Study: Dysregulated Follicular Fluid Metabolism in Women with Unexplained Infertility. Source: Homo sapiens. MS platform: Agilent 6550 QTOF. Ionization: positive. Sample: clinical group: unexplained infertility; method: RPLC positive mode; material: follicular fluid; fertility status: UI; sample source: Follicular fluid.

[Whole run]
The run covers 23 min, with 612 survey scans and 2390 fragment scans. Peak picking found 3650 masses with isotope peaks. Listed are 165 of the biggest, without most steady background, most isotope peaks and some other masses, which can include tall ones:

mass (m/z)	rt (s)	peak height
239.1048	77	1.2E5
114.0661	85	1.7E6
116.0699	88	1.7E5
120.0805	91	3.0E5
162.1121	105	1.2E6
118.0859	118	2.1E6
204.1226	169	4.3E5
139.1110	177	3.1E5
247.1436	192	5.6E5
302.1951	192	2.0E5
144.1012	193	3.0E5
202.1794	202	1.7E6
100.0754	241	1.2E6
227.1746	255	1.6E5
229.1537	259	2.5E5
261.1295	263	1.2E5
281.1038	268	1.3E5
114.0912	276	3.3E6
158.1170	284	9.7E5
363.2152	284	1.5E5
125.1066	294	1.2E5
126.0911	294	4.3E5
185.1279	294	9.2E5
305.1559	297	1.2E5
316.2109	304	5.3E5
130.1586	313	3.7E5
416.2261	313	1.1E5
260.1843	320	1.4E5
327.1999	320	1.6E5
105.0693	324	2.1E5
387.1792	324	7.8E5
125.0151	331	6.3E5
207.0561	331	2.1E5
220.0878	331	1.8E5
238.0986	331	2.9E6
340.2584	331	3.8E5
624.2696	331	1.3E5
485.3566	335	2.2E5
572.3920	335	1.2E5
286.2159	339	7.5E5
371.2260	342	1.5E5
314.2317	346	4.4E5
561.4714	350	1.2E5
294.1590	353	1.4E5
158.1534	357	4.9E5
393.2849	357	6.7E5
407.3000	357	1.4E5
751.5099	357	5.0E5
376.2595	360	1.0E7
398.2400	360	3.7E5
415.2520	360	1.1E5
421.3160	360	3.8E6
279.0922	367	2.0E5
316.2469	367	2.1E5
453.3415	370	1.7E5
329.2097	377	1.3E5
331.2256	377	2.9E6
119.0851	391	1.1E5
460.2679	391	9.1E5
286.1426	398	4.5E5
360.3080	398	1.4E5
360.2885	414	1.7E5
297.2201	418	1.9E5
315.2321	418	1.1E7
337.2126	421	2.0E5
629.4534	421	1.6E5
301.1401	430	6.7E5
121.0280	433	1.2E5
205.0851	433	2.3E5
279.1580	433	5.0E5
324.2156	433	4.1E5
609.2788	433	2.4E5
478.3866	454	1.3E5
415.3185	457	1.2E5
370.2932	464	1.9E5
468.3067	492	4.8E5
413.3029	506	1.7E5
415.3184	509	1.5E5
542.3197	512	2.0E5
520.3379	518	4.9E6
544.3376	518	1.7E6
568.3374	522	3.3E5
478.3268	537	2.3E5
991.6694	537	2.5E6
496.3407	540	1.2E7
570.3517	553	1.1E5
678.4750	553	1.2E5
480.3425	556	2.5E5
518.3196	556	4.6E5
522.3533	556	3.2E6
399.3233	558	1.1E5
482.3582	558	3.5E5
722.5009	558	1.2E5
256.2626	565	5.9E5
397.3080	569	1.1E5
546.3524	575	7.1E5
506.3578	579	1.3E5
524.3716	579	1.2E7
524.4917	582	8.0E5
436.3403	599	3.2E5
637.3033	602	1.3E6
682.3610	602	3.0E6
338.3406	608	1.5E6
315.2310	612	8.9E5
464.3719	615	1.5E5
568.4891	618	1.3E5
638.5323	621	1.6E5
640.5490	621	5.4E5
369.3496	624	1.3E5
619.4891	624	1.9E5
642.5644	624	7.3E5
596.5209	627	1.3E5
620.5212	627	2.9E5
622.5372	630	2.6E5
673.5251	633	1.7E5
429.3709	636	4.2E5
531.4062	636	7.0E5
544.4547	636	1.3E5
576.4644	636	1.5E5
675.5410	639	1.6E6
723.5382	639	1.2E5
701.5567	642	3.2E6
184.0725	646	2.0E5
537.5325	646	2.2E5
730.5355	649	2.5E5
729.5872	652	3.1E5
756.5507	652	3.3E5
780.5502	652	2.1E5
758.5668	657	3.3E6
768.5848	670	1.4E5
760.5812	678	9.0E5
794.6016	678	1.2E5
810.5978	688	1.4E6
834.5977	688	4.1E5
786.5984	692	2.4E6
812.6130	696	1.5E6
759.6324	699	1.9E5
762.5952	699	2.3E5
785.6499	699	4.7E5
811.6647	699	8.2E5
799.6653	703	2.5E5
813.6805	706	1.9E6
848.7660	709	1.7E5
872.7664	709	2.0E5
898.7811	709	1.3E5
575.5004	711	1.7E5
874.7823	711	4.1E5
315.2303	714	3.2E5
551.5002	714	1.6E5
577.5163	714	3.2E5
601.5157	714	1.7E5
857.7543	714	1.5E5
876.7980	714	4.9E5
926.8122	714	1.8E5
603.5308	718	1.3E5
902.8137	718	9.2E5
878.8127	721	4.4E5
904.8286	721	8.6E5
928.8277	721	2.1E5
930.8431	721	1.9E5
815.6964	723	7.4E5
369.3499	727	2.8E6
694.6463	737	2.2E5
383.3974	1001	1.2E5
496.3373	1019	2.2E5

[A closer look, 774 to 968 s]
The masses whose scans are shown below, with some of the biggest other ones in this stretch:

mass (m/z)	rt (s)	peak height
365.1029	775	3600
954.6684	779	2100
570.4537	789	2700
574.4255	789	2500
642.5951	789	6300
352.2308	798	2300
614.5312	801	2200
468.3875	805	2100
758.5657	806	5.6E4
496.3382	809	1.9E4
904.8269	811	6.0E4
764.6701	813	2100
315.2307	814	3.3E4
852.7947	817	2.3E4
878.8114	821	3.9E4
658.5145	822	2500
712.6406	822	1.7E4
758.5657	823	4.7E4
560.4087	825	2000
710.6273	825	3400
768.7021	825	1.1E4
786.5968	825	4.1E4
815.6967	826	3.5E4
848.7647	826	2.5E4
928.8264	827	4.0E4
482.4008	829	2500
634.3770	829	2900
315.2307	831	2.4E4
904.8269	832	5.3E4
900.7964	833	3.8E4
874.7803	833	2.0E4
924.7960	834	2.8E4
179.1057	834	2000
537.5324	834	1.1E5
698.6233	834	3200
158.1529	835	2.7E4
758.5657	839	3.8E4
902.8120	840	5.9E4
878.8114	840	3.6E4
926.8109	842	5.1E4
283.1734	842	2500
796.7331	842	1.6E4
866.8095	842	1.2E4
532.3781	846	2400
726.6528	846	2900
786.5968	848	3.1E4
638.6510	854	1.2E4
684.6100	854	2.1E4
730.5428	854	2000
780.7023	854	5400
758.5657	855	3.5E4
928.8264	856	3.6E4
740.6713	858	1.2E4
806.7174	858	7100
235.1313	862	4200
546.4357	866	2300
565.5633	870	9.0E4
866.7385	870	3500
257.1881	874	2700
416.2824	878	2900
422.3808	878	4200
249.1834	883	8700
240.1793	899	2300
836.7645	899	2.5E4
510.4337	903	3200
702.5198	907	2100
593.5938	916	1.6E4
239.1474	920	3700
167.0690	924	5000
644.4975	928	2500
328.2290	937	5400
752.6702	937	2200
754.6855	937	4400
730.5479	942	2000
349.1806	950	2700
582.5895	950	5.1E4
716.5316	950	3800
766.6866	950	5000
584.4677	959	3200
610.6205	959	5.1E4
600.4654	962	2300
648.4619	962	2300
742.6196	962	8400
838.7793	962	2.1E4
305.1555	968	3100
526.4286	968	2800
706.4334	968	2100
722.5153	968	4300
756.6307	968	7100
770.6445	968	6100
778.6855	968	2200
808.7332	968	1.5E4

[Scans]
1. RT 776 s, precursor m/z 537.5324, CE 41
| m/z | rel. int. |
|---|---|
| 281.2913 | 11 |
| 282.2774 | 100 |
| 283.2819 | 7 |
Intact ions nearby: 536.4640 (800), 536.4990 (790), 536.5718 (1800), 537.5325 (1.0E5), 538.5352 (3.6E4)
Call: Tentatively N-[2-(hexadecanoylamino)ethyl]hexadecanamide, CCCCCCCCCCCCCCCC(=O)NCCNC(=O)CCCCCCCCCCCCCCC or a related isomer (C34H68N2O2, [M+H]+). Confidence 0.66. Likely class: Fatty Acyls.
Peak formulas, by exact mass: 282.2774: C18H36NO+

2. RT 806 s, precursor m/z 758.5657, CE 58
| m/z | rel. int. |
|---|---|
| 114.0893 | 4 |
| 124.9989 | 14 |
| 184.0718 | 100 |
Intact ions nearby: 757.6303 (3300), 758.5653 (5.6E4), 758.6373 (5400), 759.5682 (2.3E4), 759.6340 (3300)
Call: phosphatidylcholine; PC 34:2; C42H80NO8P; [M+H]+.
Peak formulas, by exact mass: 184.0718: C5H15NO4P+; 124.9989: C2H6O4P+

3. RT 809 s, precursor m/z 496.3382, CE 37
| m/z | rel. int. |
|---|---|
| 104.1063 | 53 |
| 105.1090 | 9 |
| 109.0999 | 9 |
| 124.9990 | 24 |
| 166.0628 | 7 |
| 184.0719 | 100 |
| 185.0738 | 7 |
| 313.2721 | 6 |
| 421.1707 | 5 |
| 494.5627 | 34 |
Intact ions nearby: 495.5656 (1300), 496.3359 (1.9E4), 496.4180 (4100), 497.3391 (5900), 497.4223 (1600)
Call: [M+H]+ of LPC 16:0, C24H50NO7P (rule-based lipid annotation).
Peak formulas, by exact mass: 313.2721: C19H37O3+; 184.0719: C5H15NO4P+; 166.0628: C5H13NO3P+; 124.9990: C2H6O4P+; 109.0999: C8H13+; 104.1063: C5H14NO+

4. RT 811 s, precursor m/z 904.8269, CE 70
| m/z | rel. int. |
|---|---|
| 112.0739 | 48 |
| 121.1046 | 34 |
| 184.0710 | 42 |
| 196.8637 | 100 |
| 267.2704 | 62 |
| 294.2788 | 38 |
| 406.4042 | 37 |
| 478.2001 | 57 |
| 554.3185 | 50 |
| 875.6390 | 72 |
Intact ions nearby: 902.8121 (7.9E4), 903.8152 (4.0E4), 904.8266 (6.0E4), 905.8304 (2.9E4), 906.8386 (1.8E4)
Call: Formula: undetermined. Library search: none.

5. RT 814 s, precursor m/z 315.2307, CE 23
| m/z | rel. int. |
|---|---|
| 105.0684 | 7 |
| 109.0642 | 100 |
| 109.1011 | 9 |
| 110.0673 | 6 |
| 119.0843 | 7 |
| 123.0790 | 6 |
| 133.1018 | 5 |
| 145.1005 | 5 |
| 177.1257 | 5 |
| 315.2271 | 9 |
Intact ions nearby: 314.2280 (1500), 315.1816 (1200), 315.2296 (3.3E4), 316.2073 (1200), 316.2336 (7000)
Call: [M+H]+ of C21H30O2; best candidate, uncertain: progesterone, CC(=O)C1CCC2C3CCC4=CC(=O)CCC4(C)C3CCC12C. Confidence 0.56. Likely class: Steroids and steroid derivatives.
Peak formulas, by exact mass: 315.2271: C21H31O2+ (precursor); 177.1257: C12H17O+; 145.1005: C11H13+; 123.0790: C8H11O+; 119.0843: C9H11+; 109.1011: C8H13+; 109.0642: C7H9O+; 105.0684: C8H9+
Chance of each structure for C21H30O2 [M+H]+: progesterone, CC(=O)C1CCC2C3CCC4=CC(=O)CCC4(C)C3CCC12C (56%); C=C1CCC(O)CC1=CC=C1CCCC2(C)C(C(C)=O)CCC12 (8%); CC(=O)C1CCC2C1CCC1(C)C2CCC2=CC(=O)CCC21C (7%); CC(C)C12CCC3C(CCC4=CC(=O)CCC43C)C1CCC2=O (4%); not listed (25%)

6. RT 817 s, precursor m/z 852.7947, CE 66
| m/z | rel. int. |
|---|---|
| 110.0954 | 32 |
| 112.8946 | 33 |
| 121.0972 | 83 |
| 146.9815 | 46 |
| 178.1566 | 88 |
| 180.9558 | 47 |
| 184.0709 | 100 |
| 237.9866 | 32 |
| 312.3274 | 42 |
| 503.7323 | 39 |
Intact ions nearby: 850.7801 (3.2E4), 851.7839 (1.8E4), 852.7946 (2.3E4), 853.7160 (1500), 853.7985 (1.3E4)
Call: Low-mass fragments fit 110.0954 C7H12N+. Formula: undetermined. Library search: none.

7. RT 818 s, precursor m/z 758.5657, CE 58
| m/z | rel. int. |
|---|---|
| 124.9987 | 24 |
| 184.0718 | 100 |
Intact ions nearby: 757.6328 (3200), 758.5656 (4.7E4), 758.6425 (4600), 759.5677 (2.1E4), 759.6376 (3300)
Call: Lipid: PC 34:2 (C42H80NO8P, [M+H]+). Sum composition; the individual chains are not resolved.
Peak formulas, by exact mass: 184.0718: C5H15NO4P+; 124.9987: C2H6O4P+

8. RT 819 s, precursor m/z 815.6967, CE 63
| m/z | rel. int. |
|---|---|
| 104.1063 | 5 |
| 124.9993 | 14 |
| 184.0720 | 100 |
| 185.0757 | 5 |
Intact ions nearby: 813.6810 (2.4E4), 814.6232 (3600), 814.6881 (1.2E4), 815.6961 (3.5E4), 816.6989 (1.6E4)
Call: SM 42:1;O2, C47H95N2O6P, [M+H]+; sphingomyelin by its class-specific fragments.
Peak formulas, by exact mass: 184.0720: C5H15NO4P+; 124.9993: C2H6O4P+; 104.1063: C5H14NO+

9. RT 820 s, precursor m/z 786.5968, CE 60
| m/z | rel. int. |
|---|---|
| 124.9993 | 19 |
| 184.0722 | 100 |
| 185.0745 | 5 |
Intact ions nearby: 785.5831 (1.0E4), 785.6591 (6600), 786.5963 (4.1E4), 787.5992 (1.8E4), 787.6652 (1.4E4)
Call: PC 36:2, C44H84NO8P, [M+H]+; phosphatidylcholine by its class-specific fragments.
Peak formulas, by exact mass: 184.0722: C5H15NO4P+; 124.9993: C2H6O4P+

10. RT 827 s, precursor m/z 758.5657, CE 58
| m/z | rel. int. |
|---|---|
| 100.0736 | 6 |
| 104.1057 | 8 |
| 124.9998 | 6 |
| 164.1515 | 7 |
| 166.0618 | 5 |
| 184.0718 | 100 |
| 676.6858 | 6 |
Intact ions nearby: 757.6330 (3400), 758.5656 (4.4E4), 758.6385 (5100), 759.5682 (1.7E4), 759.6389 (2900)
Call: C42H81NO8P+; most likely C42H80NO8P as [M+H]+. No structure assigned. Confidence 0.98. Likely class: Glycerophospholipids.
Peak formulas, by exact mass: 184.0718: C5H15NO4P+; 166.0618: C5H13NO3P+; 124.9998: C2H6O4P+; 104.1057: C5H14NO+

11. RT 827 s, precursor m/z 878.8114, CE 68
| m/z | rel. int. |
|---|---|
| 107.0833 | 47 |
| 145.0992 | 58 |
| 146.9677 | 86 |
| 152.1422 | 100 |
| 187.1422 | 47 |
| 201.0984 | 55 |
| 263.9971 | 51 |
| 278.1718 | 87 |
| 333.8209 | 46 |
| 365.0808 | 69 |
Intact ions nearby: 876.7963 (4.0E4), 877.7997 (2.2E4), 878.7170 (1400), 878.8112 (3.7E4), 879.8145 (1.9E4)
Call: Tentative composition C55H108NO6+. Some main peaks are unassigned, so the spectrum may be mixed.

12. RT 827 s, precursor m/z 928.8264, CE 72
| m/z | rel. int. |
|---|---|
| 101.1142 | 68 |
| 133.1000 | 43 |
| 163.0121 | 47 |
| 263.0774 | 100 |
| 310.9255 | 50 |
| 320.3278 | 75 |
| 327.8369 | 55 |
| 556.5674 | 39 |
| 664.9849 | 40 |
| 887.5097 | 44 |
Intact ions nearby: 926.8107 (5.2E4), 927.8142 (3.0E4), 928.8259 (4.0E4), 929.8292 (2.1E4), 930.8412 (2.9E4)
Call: Tentative composition C59H110NO6+. Some main peaks are unassigned, so the spectrum may be mixed.

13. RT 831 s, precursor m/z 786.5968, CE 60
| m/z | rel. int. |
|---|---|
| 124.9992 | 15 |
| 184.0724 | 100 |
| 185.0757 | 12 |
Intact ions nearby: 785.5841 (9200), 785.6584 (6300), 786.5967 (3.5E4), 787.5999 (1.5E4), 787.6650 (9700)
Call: Composition C44H85NO8P+; not identified further. Confidence 1.00. Likely class: Glycerophospholipids.
Peak formulas, by exact mass: 184.0724: C5H15NO4P+; 124.9992: C2H6O4P+

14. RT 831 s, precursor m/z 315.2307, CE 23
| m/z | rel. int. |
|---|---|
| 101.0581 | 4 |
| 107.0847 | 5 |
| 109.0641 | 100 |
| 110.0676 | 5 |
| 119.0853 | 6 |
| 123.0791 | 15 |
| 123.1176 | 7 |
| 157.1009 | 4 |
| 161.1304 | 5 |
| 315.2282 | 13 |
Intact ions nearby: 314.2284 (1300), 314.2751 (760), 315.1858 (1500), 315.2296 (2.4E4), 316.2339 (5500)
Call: [M+H]+ of C21H30O2; best candidate, uncertain: progesterone, CC(=O)C1CCC2C3CCC4=CC(=O)CCC4(C)C3CCC12C. Confidence 0.56. Likely class: Steroids and steroid derivatives.
Peak formulas, by exact mass: 315.2282: C21H31O2+ (precursor); 157.1009: C12H13+; 123.0791: C8H11O+; 119.0853: C9H11+; 109.0641: C7H9O+; 107.0847: C8H11+
Chance of each structure for C21H30O2 [M+H]+: progesterone, CC(=O)C1CCC2C3CCC4=CC(=O)CCC4(C)C3CCC12C (56%); C=C1CCC(O)CC1=CC=C1CCCC2(C)C(C(C)=O)CCC12 (8%); CC(=O)C1CCC2C1CCC1(C)C2CCC2=CC(=O)CCC21C (7%); CC(C)C12CCC3C(CCC4=CC(=O)CCC43C)C1CCC2=O (4%); not listed (25%)

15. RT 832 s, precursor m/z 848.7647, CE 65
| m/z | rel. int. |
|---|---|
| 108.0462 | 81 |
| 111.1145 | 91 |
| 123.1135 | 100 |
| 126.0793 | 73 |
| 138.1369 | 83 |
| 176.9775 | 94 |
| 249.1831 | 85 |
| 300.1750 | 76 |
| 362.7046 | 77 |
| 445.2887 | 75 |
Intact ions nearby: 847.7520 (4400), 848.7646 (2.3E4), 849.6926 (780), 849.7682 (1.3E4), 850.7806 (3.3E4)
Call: Tentative composition C53H102NO6+. Some main peaks are unassigned, so the spectrum may be mixed.

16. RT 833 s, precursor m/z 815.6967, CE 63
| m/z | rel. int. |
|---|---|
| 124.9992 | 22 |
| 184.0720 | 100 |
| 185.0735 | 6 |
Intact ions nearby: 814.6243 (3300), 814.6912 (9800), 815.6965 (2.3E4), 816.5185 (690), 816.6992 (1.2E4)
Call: SM 42:1;O2, C47H95N2O6P, [M+H]+; sphingomyelin by its class-specific fragments.
Peak formulas, by exact mass: 184.0720: C5H15NO4P+; 124.9992: C2H6O4P+

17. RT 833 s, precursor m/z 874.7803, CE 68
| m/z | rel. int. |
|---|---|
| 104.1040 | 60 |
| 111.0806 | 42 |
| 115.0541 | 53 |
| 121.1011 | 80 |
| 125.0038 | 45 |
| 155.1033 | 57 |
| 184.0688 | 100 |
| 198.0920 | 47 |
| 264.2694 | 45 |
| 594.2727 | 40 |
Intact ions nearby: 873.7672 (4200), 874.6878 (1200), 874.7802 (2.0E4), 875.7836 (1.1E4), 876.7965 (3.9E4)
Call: Tentative composition C55H104NO6+. A better scan would help confirm this. Some main peaks are unassigned, so the spectrum may be mixed.

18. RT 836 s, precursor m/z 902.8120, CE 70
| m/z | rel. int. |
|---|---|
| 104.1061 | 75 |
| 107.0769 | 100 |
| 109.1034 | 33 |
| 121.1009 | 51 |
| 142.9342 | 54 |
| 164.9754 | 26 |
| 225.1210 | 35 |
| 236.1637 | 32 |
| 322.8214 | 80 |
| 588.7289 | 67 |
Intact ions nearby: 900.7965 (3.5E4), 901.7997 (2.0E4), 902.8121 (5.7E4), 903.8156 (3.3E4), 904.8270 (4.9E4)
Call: Tentative composition C57H108NO6+. Some main peaks are unassigned, so the spectrum may be mixed.

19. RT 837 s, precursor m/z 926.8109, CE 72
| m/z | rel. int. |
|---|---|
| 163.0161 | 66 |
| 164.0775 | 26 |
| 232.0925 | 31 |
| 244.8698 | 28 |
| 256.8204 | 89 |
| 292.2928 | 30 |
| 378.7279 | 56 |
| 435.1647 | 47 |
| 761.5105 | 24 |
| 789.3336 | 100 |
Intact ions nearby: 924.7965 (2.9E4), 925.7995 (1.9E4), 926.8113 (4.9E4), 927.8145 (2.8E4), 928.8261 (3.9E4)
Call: Tentative composition C59H108NO6+. Some main peaks are unassigned, so the spectrum may be mixed.

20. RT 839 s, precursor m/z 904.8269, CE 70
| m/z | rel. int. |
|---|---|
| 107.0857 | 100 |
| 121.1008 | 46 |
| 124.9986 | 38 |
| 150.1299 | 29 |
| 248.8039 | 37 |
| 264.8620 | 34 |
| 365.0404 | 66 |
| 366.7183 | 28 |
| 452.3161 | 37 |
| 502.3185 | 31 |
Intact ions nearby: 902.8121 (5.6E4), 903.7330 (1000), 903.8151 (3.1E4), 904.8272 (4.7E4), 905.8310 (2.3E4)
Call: Tentative composition C57H110NO6+. A better scan would help confirm this.

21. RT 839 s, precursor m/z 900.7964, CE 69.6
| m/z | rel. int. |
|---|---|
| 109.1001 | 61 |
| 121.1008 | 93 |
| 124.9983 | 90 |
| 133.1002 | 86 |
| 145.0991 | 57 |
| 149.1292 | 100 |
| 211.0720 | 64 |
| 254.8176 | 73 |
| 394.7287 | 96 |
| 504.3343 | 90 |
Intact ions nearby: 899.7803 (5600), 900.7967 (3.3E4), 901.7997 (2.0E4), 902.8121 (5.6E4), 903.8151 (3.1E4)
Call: Tentative composition C57H106NO6+. Some main peaks are unassigned, so the spectrum may be mixed.

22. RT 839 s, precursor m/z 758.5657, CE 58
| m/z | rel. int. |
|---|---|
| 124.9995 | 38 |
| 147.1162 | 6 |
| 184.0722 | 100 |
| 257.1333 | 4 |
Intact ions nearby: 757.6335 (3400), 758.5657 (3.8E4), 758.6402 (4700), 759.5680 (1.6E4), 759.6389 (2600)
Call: Level 3: PC 34:2 | C42H80NO8P | [M+H]+.
Peak formulas, by exact mass: 184.0722: C5H15NO4P+; 147.1162: C11H15+; 124.9995: C2H6O4P+

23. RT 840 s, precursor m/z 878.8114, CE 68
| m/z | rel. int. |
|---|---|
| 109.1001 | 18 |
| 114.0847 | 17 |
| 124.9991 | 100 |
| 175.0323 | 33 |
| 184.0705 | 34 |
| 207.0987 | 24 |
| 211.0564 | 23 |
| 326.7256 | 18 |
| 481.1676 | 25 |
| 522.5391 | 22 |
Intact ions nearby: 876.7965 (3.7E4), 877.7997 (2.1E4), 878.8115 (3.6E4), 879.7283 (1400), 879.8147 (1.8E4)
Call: Low-mass fragments fit 109.1001 C8H13+. Formula: undetermined. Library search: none.

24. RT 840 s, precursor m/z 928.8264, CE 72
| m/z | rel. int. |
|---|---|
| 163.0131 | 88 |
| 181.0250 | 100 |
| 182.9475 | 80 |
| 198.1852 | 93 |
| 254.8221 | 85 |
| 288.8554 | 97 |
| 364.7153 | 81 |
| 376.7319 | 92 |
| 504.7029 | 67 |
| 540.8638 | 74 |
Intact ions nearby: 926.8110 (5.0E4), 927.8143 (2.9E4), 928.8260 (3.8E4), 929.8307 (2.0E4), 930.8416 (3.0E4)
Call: Tentative composition C59H110NO6+. Some main peaks are unassigned, so the spectrum may be mixed.

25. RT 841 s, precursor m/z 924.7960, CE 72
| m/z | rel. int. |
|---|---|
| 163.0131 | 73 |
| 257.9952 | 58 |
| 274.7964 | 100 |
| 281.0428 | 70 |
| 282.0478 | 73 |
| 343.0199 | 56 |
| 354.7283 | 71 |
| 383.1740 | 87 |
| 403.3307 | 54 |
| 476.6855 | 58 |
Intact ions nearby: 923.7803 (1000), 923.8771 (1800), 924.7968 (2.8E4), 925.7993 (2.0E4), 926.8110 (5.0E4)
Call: Tentative composition C59H106NO6+. A better scan would help confirm this. Some main peaks are unassigned, so the spectrum may be mixed.

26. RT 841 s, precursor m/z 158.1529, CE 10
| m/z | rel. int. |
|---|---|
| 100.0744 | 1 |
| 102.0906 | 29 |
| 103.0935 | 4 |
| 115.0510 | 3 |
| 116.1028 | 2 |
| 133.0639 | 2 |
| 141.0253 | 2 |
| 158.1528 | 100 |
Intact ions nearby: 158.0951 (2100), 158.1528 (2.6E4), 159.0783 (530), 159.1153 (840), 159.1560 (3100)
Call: C9H20NO+; most likely C9H19NO as [M+H]+. No structure assigned. A better scan would help confirm this. Confidence 0.74.
Peak formulas, by exact mass: 158.1528: C9H20NO+ (precursor); 102.0906: C5H12NO+; 100.0744: C5H10NO+

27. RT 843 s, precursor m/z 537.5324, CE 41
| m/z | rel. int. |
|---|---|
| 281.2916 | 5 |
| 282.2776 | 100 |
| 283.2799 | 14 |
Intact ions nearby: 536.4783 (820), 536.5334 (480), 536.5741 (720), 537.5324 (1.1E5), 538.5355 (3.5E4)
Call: Tentatively N-[2-(hexadecanoylamino)ethyl]hexadecanamide, CCCCCCCCCCCCCCCC(=O)NCCNC(=O)CCCCCCCCCCCCCCC or a related isomer (C34H68N2O2, [M+H]+). Confidence 0.67. Likely class: Fatty Acyls.
Peak formulas, by exact mass: 282.2776: C18H36NO+

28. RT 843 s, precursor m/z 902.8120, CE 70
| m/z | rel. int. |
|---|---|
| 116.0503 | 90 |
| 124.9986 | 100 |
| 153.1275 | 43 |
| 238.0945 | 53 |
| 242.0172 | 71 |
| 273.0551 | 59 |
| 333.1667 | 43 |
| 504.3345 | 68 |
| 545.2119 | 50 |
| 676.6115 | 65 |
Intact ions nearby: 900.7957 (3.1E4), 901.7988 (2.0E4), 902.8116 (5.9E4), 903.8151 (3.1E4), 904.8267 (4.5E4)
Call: Tentative composition C57H108NO6+. Some main peaks are unassigned, so the spectrum may be mixed.

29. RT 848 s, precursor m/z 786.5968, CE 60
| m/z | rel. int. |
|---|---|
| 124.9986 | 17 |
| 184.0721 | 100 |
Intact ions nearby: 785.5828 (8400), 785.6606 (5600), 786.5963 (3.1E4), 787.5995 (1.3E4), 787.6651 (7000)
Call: Composition C44H85NO8P+; not identified further. Confidence 1.00. Likely class: Glycerophospholipids.
Peak formulas, by exact mass: 184.0721: C5H15NO4P+; 124.9986: C2H6O4P+

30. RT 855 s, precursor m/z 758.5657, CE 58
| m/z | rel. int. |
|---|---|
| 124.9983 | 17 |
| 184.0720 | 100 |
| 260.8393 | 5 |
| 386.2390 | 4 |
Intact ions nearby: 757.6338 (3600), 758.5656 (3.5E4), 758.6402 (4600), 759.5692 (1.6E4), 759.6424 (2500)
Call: Lipid: PC 34:2 (C42H80NO8P, [M+H]+).
Peak formulas, by exact mass: 184.0720: C5H15NO4P+; 124.9983: C2H6O4P+

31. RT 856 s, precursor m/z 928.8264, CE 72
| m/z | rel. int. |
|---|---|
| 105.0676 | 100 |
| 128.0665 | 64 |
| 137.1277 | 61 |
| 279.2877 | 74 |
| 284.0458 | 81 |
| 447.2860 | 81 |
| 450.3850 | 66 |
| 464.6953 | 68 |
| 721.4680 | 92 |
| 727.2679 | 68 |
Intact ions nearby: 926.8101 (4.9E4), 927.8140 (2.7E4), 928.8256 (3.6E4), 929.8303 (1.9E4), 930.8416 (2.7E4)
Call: Tentative composition C59H110NO6+.

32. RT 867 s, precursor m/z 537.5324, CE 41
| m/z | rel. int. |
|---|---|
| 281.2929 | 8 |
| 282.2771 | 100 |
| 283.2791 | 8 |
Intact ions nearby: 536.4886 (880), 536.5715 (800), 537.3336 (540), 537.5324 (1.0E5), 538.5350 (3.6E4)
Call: Tentatively N-[2-(hexadecanoylamino)ethyl]hexadecanamide, CCCCCCCCCCCCCCCC(=O)NCCNC(=O)CCCCCCCCCCCCCCC or a related isomer (C34H68N2O2, [M+H]+). Confidence 0.50.
Peak formulas, by exact mass: 282.2771: C18H36NO+; 281.2929: C18H37N2+

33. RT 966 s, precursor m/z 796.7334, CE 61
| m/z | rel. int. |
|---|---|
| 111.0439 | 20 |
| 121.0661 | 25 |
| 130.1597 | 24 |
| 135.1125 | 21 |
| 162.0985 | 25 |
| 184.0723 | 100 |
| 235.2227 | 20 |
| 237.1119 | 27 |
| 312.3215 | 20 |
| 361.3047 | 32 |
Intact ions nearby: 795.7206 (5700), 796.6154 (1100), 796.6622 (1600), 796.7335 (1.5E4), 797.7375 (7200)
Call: Low-mass fragments fit 111.0439 C6H7O2+. Formula: undetermined. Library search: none.

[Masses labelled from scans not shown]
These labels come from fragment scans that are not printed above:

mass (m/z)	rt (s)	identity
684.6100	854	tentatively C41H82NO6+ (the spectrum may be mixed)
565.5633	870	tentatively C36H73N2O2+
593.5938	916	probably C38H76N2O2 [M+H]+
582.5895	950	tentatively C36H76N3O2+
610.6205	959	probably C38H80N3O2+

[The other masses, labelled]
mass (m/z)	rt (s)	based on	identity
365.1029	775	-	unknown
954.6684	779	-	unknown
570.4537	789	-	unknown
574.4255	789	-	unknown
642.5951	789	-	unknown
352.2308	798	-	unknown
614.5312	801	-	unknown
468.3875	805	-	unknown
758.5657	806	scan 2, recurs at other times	PC 34:2, C42H80NO8P [M+H]+ (perhaps background, or a peak's tail)
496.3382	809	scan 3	LPC 16:0, C24H50NO7P [M+H]+
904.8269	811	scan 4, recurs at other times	unknown (perhaps background, or a peak's tail)
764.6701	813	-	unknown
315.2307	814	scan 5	tentatively progesterone, C21H30O2 [M+H]+
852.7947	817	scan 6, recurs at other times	unknown (perhaps background, or a peak's tail)
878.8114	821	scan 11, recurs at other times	tentatively C55H108NO6+ (the spectrum may be mixed) (perhaps background, or a peak's tail)
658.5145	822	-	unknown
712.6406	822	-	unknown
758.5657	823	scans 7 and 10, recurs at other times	PC 34:2, C42H80NO8P [M+H]+ (perhaps background, or a peak's tail)
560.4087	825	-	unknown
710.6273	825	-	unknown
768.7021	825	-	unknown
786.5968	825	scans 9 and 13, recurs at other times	PC 36:2, C44H84NO8P [M+H]+ (perhaps background, or a peak's tail)
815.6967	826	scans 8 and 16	SM 42:1;O2, C47H95N2O6P [M+H]+
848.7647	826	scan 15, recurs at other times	tentatively C53H102NO6+ (the spectrum may be mixed) (perhaps background, or a peak's tail)
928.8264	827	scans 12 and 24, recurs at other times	tentatively C59H110NO6+ (the spectrum may be mixed) (perhaps background, or a peak's tail)
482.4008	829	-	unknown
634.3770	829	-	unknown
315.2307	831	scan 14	tentatively progesterone, C21H30O2 [M+H]+
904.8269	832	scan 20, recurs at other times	tentatively C57H110NO6+ (perhaps background, or a peak's tail)
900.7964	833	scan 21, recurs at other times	tentatively C57H106NO6+ (the spectrum may be mixed) (perhaps background, or a peak's tail)
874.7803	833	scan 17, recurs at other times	tentatively C55H104NO6+ (the spectrum may be mixed) (perhaps background, or a peak's tail)
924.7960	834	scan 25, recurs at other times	tentatively C59H106NO6+ (the spectrum may be mixed) (perhaps background, or a peak's tail)
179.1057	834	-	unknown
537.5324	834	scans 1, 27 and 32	tentatively N-[2-(hexadecanoylamino)ethyl]hexadecanamide or an isomer, C34H68N2O2 [M+H]+, usually a lab contaminant
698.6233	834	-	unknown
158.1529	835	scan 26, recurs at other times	probably C9H19NO [M+H]+ (perhaps background, or a peak's tail)
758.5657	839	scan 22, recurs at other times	PC 34:2, C42H80NO8P [M+H]+ (perhaps background, or a peak's tail)
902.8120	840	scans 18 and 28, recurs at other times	tentatively C57H108NO6+ (the spectrum may be mixed) (perhaps background, or a peak's tail)
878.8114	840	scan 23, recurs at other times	unknown (perhaps background, or a peak's tail)
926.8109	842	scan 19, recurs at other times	tentatively C59H108NO6+ (the spectrum may be mixed) (perhaps background, or a peak's tail)
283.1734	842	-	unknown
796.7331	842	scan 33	unknown
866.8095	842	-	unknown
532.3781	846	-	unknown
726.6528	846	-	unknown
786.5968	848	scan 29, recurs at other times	C44H85NO8P+ (perhaps background, or a peak's tail)
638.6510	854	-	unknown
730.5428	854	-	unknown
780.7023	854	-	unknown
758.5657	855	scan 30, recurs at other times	PC 34:2, C42H80NO8P [M+H]+ (perhaps background, or a peak's tail)
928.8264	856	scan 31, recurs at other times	tentatively C59H110NO6+ (perhaps background, or a peak's tail)
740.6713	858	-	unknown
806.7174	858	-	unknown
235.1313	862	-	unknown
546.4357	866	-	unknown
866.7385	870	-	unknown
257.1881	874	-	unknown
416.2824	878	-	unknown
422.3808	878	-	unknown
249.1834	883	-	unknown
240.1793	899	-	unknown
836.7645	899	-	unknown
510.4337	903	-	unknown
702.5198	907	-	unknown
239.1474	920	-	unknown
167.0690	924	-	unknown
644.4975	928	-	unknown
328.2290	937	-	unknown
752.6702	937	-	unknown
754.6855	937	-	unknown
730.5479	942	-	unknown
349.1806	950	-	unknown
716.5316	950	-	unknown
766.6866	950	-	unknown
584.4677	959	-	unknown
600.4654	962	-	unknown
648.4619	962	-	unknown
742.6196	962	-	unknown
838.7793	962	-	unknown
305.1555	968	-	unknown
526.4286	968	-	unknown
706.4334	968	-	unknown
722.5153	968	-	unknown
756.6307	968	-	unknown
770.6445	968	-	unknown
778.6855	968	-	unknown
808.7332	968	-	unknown